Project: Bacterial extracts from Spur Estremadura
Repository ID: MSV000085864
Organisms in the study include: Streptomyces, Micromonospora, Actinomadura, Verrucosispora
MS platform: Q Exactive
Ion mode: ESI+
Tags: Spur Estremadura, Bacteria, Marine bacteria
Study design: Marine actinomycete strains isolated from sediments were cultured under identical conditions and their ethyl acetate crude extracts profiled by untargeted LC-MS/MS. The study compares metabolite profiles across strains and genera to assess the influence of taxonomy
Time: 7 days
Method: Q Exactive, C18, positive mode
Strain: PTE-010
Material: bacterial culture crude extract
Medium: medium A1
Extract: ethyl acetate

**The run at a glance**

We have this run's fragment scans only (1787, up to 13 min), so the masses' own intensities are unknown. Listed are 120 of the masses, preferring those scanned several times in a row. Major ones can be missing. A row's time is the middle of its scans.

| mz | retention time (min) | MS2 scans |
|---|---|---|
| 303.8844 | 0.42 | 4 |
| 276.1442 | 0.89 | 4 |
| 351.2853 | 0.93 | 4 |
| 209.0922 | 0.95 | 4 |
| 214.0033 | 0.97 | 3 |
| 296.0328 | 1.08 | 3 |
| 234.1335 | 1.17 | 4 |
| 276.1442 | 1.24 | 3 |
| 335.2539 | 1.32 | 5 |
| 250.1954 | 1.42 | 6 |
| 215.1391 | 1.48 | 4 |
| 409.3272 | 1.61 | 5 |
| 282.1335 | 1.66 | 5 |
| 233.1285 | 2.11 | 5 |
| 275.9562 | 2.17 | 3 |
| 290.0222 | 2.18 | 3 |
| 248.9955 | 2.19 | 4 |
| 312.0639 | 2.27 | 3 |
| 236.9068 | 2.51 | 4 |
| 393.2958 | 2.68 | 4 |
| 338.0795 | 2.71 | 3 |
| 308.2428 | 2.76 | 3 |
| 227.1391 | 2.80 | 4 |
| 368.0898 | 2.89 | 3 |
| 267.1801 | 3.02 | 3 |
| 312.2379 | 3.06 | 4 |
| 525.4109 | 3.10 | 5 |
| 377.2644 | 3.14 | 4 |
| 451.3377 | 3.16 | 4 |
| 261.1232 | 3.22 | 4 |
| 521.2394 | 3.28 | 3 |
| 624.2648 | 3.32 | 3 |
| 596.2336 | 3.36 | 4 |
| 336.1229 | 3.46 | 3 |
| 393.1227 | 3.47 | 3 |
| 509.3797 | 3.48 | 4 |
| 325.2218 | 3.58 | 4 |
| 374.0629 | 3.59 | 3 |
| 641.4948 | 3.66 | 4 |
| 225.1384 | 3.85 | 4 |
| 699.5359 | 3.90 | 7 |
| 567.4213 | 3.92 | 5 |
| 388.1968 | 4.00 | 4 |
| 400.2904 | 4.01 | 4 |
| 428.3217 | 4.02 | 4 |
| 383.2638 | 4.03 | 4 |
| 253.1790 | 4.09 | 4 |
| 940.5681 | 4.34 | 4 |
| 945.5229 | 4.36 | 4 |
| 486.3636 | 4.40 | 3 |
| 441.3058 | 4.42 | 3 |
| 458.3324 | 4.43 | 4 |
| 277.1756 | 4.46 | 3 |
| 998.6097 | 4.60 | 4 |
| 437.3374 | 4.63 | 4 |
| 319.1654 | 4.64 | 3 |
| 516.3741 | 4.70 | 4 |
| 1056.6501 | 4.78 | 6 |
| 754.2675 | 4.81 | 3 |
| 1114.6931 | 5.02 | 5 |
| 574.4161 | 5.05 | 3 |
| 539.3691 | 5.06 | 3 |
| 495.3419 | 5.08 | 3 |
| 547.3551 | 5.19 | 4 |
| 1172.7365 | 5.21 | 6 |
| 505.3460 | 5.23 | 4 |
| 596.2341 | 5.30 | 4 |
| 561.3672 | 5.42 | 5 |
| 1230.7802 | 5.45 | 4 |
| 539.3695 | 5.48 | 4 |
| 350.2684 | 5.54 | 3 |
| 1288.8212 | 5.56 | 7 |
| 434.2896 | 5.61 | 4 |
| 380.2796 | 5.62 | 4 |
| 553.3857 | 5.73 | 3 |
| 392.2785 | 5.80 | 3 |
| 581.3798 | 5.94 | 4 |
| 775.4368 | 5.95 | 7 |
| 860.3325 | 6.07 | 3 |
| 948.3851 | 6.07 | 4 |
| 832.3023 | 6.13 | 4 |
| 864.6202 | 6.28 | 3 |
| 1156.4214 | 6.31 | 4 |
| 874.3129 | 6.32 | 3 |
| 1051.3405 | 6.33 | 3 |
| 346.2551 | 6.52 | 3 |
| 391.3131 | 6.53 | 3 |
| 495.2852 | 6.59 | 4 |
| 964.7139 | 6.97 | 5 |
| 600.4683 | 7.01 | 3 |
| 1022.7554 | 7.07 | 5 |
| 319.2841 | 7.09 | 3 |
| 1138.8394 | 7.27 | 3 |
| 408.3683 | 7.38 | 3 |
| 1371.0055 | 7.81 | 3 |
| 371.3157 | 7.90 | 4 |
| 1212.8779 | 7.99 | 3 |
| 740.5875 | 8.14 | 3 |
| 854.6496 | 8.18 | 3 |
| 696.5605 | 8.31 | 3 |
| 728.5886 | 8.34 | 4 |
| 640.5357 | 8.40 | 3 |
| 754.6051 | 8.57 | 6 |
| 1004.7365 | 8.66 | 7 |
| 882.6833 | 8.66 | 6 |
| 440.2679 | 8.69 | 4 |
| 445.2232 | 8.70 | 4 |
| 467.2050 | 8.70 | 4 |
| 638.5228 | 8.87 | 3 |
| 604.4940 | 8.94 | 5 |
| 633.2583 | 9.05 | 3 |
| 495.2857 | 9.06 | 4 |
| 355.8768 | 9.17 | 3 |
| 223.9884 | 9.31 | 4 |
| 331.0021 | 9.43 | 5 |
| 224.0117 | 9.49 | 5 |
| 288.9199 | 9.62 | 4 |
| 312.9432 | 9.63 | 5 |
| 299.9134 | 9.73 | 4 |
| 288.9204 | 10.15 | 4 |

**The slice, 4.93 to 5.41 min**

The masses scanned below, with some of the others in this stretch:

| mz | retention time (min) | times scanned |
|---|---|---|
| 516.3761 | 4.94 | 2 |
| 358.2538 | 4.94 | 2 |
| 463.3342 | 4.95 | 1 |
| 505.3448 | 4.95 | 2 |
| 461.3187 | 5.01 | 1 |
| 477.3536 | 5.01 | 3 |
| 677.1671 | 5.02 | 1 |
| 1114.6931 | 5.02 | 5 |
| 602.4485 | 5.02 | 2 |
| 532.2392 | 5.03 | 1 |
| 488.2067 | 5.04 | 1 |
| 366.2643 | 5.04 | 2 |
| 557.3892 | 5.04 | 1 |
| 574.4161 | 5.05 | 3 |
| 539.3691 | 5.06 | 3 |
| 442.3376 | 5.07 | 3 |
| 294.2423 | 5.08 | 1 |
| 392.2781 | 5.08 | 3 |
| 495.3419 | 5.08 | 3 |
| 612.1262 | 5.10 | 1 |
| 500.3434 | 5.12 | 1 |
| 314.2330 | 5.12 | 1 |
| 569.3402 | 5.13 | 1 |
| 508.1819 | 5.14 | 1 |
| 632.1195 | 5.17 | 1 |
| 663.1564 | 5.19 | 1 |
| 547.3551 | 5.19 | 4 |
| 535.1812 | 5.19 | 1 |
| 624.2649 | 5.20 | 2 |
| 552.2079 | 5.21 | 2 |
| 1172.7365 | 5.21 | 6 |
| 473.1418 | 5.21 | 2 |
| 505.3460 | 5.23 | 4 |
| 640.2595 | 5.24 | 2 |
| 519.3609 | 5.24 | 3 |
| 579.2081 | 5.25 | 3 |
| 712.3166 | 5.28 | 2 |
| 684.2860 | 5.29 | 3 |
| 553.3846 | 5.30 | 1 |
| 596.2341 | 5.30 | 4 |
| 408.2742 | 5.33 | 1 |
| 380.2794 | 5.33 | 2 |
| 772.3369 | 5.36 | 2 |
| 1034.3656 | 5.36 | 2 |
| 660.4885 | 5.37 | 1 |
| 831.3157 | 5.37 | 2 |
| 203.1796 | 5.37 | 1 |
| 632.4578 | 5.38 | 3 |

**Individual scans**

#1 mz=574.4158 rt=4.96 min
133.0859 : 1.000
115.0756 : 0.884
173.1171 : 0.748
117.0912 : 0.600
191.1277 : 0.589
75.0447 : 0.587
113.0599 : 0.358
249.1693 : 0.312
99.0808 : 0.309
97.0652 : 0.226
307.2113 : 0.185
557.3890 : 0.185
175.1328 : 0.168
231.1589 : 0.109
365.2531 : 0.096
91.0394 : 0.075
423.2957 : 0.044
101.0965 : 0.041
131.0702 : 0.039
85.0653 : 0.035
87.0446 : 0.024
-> C27H60NO11+; most likely C27H56O11 as [M+NH4]+. No structure assigned. Confidence 0.96.
Peak formulas, by exact mass: 557.3890: C27H57O11+; 307.2113: C15H31O6+; 249.1693: C12H25O5+; 231.1589: C12H23O4+; 191.1277: C9H19O4+; 175.1328: C9H19O3+; 173.1171: C9H17O3+; 133.0859: C6H13O3+; 117.0912: C6H13O2+; 115.0756: C6H11O2+; 113.0599: C6H9O2+; 101.0965: C6H13O+; 99.0808: C6H11O+; 97.0652: C6H9O+; 91.0394: C3H7O3+; 75.0447: C3H7O2+

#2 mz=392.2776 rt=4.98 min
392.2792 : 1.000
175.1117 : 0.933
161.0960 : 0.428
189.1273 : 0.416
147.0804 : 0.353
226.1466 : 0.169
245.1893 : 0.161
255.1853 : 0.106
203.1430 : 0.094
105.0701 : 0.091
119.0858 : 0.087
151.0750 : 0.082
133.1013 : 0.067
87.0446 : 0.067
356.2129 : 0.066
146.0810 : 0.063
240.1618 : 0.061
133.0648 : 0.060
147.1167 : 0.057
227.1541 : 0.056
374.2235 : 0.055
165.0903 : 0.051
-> By mass alone: 147.1167 C11H15+, 146.0810 C6H12NO3+, 133.1013 C10H13+, 119.0858 C9H11+, 105.0701 C8H9+, 87.0446 C4H7O2+. Ranked ion formulas (unconfirmed): C23H38NO4+, score 0.24. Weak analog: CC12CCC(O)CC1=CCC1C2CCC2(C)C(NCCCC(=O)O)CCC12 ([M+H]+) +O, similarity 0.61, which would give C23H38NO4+.

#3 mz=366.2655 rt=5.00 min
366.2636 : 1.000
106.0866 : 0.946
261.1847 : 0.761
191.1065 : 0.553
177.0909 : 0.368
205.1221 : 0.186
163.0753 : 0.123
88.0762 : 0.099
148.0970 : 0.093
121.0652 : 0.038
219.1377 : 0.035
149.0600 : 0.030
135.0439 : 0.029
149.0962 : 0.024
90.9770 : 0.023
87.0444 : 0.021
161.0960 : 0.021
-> C21H36NO4+; most likely C21H35NO4 as [M+H]+. No structure assigned. Confidence 0.94.
Peak formulas, by exact mass: 366.2636: C21H36NO4+ (precursor); 261.1847: C17H25O2+; 205.1221: C13H17O2+; 191.1065: C12H15O2+; 177.0909: C11H13O2+; 163.0753: C10H11O2+; 148.0970: C6H14NO3+; 106.0866: C4H12NO2+; 88.0762: C4H10NO+

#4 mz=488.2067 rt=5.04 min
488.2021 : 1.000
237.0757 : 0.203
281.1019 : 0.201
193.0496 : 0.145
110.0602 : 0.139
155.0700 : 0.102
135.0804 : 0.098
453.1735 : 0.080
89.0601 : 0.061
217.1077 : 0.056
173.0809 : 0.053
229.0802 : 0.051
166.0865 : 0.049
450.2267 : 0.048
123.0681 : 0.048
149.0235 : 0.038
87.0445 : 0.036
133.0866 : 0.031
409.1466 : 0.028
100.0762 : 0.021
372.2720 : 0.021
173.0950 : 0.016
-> By mass alone: 133.0866 C6H13O3+, 100.0762 C5H10NO+, 89.0601 C4H9O2+, 87.0445 C4H7O2+. Commonly read as 133.0866 (polyethylene glycol unit), 89.0601 (polyethylene glycol unit), though other structures fit. Ranked ion formulas (unconfirmed): C29H30NO6+, score 0.49.

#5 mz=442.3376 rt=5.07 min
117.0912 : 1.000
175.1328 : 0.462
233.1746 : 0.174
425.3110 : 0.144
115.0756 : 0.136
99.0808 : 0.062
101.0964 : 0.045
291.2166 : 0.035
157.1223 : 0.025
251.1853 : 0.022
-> Likely PPG (7), CC(O)COC(C)COC(C)COC(C)COC(C)COC(C)COC(C)CO (C21H44O8, [M+NH4]+). Confidence 0.76.
Ranked candidates for C21H44O8 [M+NH4]+: 0.76 PPG (7), CC(O)COC(C)COC(C)COC(C)COC(C)COC(C)COC(C)CO; 0.04 CC(O)COCC(C)OCC(C)OCC(C)OCC(C)OCC(C)OCC(C)O; 0.20 other
Peak formulas, by exact mass: 425.3110: C21H45O8+; 233.1746: C12H25O4+; 175.1328: C9H19O3+; 117.0912: C6H13O2+; 115.0756: C6H11O2+; 101.0964: C6H13O+; 99.0808: C6H11O+

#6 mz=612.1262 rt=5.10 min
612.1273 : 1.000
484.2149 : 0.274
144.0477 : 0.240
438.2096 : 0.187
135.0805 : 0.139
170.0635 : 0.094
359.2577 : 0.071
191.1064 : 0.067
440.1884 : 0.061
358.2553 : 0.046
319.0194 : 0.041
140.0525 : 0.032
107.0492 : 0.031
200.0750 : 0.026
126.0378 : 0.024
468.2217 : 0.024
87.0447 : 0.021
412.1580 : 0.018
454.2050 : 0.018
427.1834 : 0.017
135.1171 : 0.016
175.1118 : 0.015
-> By mass alone: 135.1171 C10H15+, 87.0447 C4H7O2+.

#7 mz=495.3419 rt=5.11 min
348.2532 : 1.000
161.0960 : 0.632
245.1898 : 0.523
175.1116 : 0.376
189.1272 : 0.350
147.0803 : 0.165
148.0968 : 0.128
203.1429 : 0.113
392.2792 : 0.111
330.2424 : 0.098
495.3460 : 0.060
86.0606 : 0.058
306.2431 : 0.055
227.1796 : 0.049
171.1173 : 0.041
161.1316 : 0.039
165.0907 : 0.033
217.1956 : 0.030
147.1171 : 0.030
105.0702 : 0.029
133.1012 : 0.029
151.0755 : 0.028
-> By mass alone: 148.0968 C6H14NO3+, 86.0606 C4H8NO+. Ranked ion formulas (unconfirmed): C27H47N2O6+, score 0.24.

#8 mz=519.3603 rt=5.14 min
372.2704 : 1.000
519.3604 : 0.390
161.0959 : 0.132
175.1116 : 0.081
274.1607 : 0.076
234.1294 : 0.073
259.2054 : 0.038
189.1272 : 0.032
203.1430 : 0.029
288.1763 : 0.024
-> Ranked ion formulas (unconfirmed): C33H47N2O3+, score 0.12.

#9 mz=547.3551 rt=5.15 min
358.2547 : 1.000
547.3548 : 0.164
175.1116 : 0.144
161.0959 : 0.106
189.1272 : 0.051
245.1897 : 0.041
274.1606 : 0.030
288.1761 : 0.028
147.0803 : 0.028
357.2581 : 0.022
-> Ranked ion formulas (unconfirmed): C34H47N2O4+, score 0.10.

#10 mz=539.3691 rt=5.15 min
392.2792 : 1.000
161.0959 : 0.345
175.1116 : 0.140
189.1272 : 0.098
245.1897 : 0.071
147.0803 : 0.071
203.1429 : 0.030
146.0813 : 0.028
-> Ranked ion formulas (unconfirmed): C29H51N2O7+, score 0.33.

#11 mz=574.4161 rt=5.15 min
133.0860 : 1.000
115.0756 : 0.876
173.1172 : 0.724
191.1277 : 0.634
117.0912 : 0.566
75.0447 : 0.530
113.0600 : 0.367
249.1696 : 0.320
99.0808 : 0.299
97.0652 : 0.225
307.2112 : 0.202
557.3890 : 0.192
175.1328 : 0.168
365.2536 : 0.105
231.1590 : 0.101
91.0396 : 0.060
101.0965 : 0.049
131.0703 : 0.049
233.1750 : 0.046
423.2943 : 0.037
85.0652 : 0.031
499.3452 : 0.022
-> C27H60NO11+; most likely C27H56O11 as [M+NH4]+. No structure assigned. Confidence 0.93.
Peak formulas, by exact mass: 557.3890: C27H57O11+; 307.2112: C15H31O6+; 249.1696: C12H25O5+; 233.1750: C12H25O4+; 231.1590: C12H23O4+; 191.1277: C9H19O4+; 175.1328: C9H19O3+; 173.1172: C9H17O3+; 133.0860: C6H13O3+; 131.0703: C6H11O3+; 117.0912: C6H13O2+; 115.0756: C6H11O2+; 113.0600: C6H9O2+; 101.0965: C6H13O+; 99.0808: C6H11O+; 97.0652: C6H9O+; 91.0396: C3H7O3+; 75.0447: C3H7O2+

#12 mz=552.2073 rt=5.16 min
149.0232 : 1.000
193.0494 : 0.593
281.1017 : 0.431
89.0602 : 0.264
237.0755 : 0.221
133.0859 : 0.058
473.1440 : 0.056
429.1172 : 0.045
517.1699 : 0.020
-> C26H34NO12+; most likely C26H30O12 as [M+NH4]+. No structure assigned. Confidence 0.99. Class: Carboxylic acids and derivatives.
Peak formulas, by exact mass: 473.1440: C24H25O10+; 281.1017: C14H17O6+; 237.0755: C12H13O5+; 193.0494: C10H9O4+; 149.0232: C8H5O3+; 133.0859: C6H13O3+; 89.0602: C4H9O2+

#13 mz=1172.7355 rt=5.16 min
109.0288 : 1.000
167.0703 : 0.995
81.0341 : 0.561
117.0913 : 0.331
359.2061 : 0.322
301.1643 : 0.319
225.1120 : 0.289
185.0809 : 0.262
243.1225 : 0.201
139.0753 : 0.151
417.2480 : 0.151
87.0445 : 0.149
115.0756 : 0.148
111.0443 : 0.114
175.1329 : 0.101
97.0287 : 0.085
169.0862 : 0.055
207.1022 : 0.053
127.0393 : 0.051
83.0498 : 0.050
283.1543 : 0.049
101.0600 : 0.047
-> By mass alone: 87.0445 C4H7O2+, 81.0341 C5H5O+.

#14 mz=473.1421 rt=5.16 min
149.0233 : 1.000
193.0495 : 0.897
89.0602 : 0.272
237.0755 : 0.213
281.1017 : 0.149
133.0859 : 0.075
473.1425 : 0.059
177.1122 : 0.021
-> Best ion formula, uncertain: C24H25O10+. May be an in-source fragment. Confidence 0.81.
Peak formulas, by exact mass: 473.1425: C24H25O10+ (precursor); 281.1017: C14H17O6+; 237.0755: C12H13O5+; 193.0495: C10H9O4+; 149.0233: C8H5O3+; 133.0859: C6H13O3+; 89.0602: C4H9O2+

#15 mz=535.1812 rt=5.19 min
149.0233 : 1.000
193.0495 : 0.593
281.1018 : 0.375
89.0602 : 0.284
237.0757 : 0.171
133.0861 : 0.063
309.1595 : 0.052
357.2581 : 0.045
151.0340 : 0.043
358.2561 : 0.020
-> Appears at about the same time as scan 12, and the two masses fit one molecule, C26H30O12, as [M+NH4]+ there and [M+H]+ here. The ion is then C26H31O12+.
Peak formulas, by exact mass: 281.1018: C14H17O6+; 237.0757: C12H13O5+; 193.0495: C10H9O4+; 149.0233: C8H5O3+; 133.0861: C6H13O3+; 89.0602: C4H9O2+

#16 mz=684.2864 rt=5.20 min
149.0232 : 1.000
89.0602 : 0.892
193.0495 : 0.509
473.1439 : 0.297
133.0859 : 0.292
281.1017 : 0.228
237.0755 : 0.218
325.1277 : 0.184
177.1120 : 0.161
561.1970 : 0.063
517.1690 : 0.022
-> C32H46NO15+; most likely C32H42O15 as [M+NH4]+. No structure assigned. Confidence 0.95.
Ranked candidates for C32H42O15 [M+NH4]+: 0.16 O=C(OCCOCCO)c1ccccc1C(=O)OCCOCCOC(=O)c1ccccc1C(=O)OCCOCCOCCOCCO (in silico); 0.84 other
Peak formulas, by exact mass: 325.1277: C16H21O7+; 281.1017: C14H17O6+; 237.0755: C12H13O5+; 193.0495: C10H9O4+; 177.1120: C8H17O4+; 149.0232: C8H5O3+; 133.0859: C6H13O3+; 89.0602: C4H9O2+

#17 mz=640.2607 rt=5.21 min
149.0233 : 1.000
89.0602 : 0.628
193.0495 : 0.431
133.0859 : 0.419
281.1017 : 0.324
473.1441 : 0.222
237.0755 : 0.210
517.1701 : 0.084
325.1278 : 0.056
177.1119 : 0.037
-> C30H42NO14+; most likely C30H38O14 as [M+NH4]+. No structure assigned. Confidence 0.91. Class: Benzene and substituted derivatives.
Peak formulas, by exact mass: 325.1278: C16H21O7+; 281.1017: C14H17O6+; 237.0755: C12H13O5+; 193.0495: C10H9O4+; 149.0233: C8H5O3+; 133.0859: C6H13O3+; 89.0602: C4H9O2+

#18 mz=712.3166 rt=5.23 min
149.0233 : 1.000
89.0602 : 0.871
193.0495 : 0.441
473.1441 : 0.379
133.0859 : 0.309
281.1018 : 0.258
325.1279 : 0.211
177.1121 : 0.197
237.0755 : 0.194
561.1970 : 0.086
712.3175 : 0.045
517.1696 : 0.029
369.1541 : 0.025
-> C34H50NO15+; most likely C34H46O15 as [M+NH4]+. No structure assigned. Confidence 0.70.
Peak formulas, by exact mass: 712.3175: C34H50NO15+ (precursor); 325.1279: C16H21O7+; 281.1018: C14H17O6+; 237.0755: C12H13O5+; 193.0495: C10H9O4+; 177.1121: C8H17O4+; 149.0233: C8H5O3+; 133.0859: C6H13O3+; 89.0602: C4H9O2+

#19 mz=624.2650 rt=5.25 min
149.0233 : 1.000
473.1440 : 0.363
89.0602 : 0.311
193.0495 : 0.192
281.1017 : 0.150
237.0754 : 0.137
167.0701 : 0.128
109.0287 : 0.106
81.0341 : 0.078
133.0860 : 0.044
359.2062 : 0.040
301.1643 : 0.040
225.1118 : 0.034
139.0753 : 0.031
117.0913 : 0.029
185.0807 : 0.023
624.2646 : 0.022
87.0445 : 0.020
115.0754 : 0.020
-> C30H42NO13+; most likely C30H38O13 as [M+NH4]+. No structure assigned. Confidence 0.84.
Peak formulas, by exact mass: 624.2646: C30H42NO13+ (precursor); 281.1017: C14H17O6+; 237.0754: C12H13O5+; 193.0495: C10H9O4+; 167.0701: C9H11O3+; 149.0233: C8H5O3+; 133.0860: C6H13O3+; 109.0287: C6H5O2+; 89.0602: C4H9O2+; 81.0341: C5H5O+

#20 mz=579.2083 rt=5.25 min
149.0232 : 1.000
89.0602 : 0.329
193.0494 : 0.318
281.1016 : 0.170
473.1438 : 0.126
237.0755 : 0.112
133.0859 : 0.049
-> C28H35O13+; most likely C28H34O13 as [M+H]+. No structure assigned. Confidence 0.97.
Ranked candidates for C28H34O13 [M+H]+: 0.25 O=C(OCCOCCO)c1ccccc1C(=O)OCCOCCOC(=O)c1ccccc1C(=O)OCCOCCO; 0.75 other
Peak formulas, by exact mass: 473.1438: C24H25O10+; 281.1016: C14H17O6+; 237.0755: C12H13O5+; 193.0494: C10H9O4+; 149.0232: C8H5O3+; 133.0859: C6H13O3+; 89.0602: C4H9O2+

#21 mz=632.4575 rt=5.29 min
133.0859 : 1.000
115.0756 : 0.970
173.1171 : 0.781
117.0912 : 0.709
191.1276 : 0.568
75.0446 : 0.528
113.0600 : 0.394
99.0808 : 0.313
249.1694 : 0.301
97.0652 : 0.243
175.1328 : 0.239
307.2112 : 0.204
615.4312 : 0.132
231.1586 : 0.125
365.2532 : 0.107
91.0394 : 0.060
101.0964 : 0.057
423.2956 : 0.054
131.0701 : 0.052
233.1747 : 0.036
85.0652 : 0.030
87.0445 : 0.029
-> [M+NH4]+ of C30H62O12; a weak lead is CC(O)COC(C)COC(C)COC(COCC(C)OCC(C)OC(C)CO)COCC(C)OCC(C)OC(C)CO or something close to it. Confidence 0.51.
Peak formulas, by exact mass: 615.4312: C30H63O12+; 307.2112: C15H31O6+; 249.1694: C12H25O5+; 231.1586: C12H23O4+; 191.1276: C9H19O4+; 175.1328: C9H19O3+; 173.1171: C9H17O3+; 133.0859: C6H13O3+; 131.0701: C6H11O3+; 117.0912: C6H13O2+; 115.0756: C6H11O2+; 113.0600: C6H9O2+; 101.0964: C6H13O+; 99.0808: C6H11O+; 97.0652: C6H9O+; 91.0394: C3H7O3+; 75.0446: C3H7O2+

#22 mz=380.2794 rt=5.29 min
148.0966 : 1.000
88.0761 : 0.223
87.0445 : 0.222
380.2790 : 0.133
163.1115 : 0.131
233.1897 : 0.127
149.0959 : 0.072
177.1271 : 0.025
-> The ion is C22H38NO4+. Confidence 0.99.
Peak formulas, by exact mass: 380.2790: C22H38NO4+ (precursor); 233.1897: C16H25O+; 163.1115: C11H15O+; 149.0959: C10H13O+; 148.0966: C6H14NO3+; 88.0761: C4H10NO+; 87.0445: C4H7O2+

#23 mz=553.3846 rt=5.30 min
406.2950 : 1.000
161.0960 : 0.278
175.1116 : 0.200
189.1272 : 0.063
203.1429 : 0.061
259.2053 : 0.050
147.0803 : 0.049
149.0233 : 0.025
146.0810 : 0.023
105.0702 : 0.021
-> Ranked ion formulas (unconfirmed): C30H53N2O7+, score 0.30.

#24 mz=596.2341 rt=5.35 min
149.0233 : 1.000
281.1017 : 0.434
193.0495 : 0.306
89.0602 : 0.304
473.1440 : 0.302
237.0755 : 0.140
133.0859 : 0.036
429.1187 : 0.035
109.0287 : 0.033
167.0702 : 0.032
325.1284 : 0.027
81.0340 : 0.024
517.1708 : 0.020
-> Comes out with scan 20, and together they fit one molecule, C28H34O13, as [M+H]+ there and [M+NH4]+ here. So this ion is probably C28H38NO13+.
Ranked candidates for C28H34O13 [M+NH4]+: 0.14 O=C(OCCOCCO)c1ccccc1C(=O)OCCOCCOC(=O)c1ccccc1C(=O)OCCOCCO; 0.86 other
Peak formulas, by exact mass: 281.1017: C14H17O6+; 237.0755: C12H13O5+; 193.0495: C10H9O4+; 149.0233: C8H5O3+; 89.0602: C4H9O2+

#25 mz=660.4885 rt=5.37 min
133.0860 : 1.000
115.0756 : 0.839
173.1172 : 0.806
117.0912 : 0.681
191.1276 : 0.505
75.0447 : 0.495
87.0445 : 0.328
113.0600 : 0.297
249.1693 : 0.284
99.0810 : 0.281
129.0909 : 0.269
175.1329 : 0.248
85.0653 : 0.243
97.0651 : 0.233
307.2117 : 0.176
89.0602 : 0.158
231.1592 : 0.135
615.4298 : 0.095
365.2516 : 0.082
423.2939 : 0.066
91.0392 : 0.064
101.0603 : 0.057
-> C32H70NO12+; most likely C32H66O12 as [M+NH4]+. No structure assigned. Confidence 0.91.
Peak formulas, by exact mass: 615.4298: C30H63O12+; 307.2117: C15H31O6+; 249.1693: C12H25O5+; 231.1592: C12H23O4+; 191.1276: C9H19O4+; 175.1329: C9H19O3+; 173.1172: C9H17O3+; 133.0860: C6H13O3+; 129.0909: C7H13O2+; 117.0912: C6H13O2+; 115.0756: C6H11O2+; 113.0600: C6H9O2+; 101.0603: C5H9O2+; 99.0810: C6H11O+; 97.0651: C6H9O+; 91.0392: C3H7O3+; 89.0602: C4H9O2+; 87.0445: C4H7O2+; 85.0653: C5H9O+; 75.0447: C3H7O2+

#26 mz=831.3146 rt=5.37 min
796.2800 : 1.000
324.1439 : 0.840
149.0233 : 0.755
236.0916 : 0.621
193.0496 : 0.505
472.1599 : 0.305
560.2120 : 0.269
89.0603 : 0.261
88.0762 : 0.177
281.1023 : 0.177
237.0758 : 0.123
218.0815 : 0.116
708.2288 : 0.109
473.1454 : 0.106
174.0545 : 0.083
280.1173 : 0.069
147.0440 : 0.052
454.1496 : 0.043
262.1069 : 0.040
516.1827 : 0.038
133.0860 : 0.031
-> Neutral losses: H2O + NH3 to 796.2800. By mass alone: 89.0603 C4H9O2+, 88.0762 C4H10NO+. Commonly read as 89.0603 (polyethylene glycol unit), though other structures fit.

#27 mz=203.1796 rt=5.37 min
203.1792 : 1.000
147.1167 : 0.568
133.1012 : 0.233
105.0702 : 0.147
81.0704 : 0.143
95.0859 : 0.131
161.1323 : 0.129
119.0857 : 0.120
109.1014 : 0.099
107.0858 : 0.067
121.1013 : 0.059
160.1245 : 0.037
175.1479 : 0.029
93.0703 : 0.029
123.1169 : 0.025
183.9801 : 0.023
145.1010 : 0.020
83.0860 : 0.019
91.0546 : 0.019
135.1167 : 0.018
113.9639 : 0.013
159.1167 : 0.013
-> The ion is C15H23+. Confidence 1.00.
Peak formulas, by exact mass: 203.1792: C15H23+ (precursor); 175.1479: C13H19+; 161.1323: C12H17+; 147.1167: C11H15+; 133.1012: C10H13+; 123.1169: C9H15+; 121.1013: C9H13+; 119.0857: C9H11+; 109.1014: C8H13+; 107.0858: C8H11+; 105.0702: C8H9+; 95.0859: C7H11+; 93.0703: C7H9+; 81.0704: C6H9+

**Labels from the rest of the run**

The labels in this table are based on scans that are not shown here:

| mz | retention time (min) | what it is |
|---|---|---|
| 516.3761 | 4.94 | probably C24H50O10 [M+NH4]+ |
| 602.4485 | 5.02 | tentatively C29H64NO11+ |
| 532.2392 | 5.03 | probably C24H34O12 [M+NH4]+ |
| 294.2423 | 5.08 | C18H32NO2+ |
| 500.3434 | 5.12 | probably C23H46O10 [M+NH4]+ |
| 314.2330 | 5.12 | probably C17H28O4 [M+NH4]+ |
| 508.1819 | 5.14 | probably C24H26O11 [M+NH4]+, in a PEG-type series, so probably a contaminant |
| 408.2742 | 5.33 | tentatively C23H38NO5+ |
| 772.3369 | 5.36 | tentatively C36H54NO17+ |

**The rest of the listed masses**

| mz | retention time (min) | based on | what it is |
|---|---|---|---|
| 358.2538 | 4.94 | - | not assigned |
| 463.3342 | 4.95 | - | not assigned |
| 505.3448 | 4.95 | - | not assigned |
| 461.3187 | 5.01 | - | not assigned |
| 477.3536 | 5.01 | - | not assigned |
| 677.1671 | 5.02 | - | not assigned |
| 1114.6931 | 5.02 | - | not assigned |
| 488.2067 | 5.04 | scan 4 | not assigned |
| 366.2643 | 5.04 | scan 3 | probably C21H35NO4 [M+H]+ |
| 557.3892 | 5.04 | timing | probably [M+H]+ of the molecule that gives 574.4161 (C27H56O11) |
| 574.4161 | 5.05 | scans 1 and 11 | probably C27H56O11 [M+NH4]+ |
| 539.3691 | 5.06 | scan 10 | not assigned |
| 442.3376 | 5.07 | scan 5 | likely PPG (7), C21H44O8 [M+NH4]+, usually a lab contaminant |
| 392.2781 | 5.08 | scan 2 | not assigned |
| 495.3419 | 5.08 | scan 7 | not assigned |
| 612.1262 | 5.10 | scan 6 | not assigned |
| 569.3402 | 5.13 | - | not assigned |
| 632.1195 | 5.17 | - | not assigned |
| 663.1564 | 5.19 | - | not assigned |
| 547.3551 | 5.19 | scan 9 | not assigned |
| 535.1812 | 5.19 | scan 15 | probably C26H30O12 [M+H]+ |
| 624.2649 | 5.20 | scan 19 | probably C30H38O13 [M+NH4]+ |
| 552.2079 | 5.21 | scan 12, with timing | probably [M+NH4]+ of the molecule that gives 535.1812 (C26H30O12) |
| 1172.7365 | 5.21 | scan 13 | not assigned |
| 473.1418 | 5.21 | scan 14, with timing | probably [M+H-H2O]+ of the molecule that gives 508.1819 (C24H26O11), in a PEG-type series, so probably a contaminant |
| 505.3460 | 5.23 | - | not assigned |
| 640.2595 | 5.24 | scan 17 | probably C30H38O14 [M+NH4]+, in a PEG-type series, so probably a contaminant |
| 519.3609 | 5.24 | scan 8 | not assigned |
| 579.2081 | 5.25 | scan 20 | probably C28H34O13 [M+H]+ |
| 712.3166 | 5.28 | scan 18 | probably C34H46O15 [M+NH4]+ |
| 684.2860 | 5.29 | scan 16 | probably C32H42O15 [M+NH4]+, in a PEG-type series, so probably a contaminant |
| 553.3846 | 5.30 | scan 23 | not assigned |
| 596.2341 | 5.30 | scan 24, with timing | probably [M+NH4]+ of the molecule that gives 579.2081 (C28H34O13) |
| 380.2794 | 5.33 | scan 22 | C22H38NO4+ |
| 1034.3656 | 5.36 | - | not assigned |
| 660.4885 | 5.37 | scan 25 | probably C32H66O12 [M+NH4]+ |
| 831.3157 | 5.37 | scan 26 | not assigned |
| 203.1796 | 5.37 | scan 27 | C15H23+ |
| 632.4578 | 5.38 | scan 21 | tentatively CC(O)COC(C)COC(C)COC(COCC(C)OCC(C)OC(C)CO)COCC(C)OCC(C)OC(C)CO or an isomer, C30H62O12 [M+NH4]+, usually a lab contaminant |

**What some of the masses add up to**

- At 5.05 min, 2 masses probably come from one molecule, C27H56O11: 574.4161 [M+NH4]+ and 557.3892 [M+H]+.
- At 5.14 min, 2 masses probably come from one molecule, C24H26O11, in a PEG-type series, so probably a contaminant: 508.1819 [M+NH4]+ and 473.1418 [M+H-H2O]+.
- At 5.19 min, 2 masses probably come from one molecule, C26H30O12: 535.1812 [M+H]+ and 552.2079 [M+NH4]+.
- At 5.25 min, 2 masses probably come from one molecule, C28H34O13: 579.2081 [M+H]+ and 596.2341 [M+NH4]+.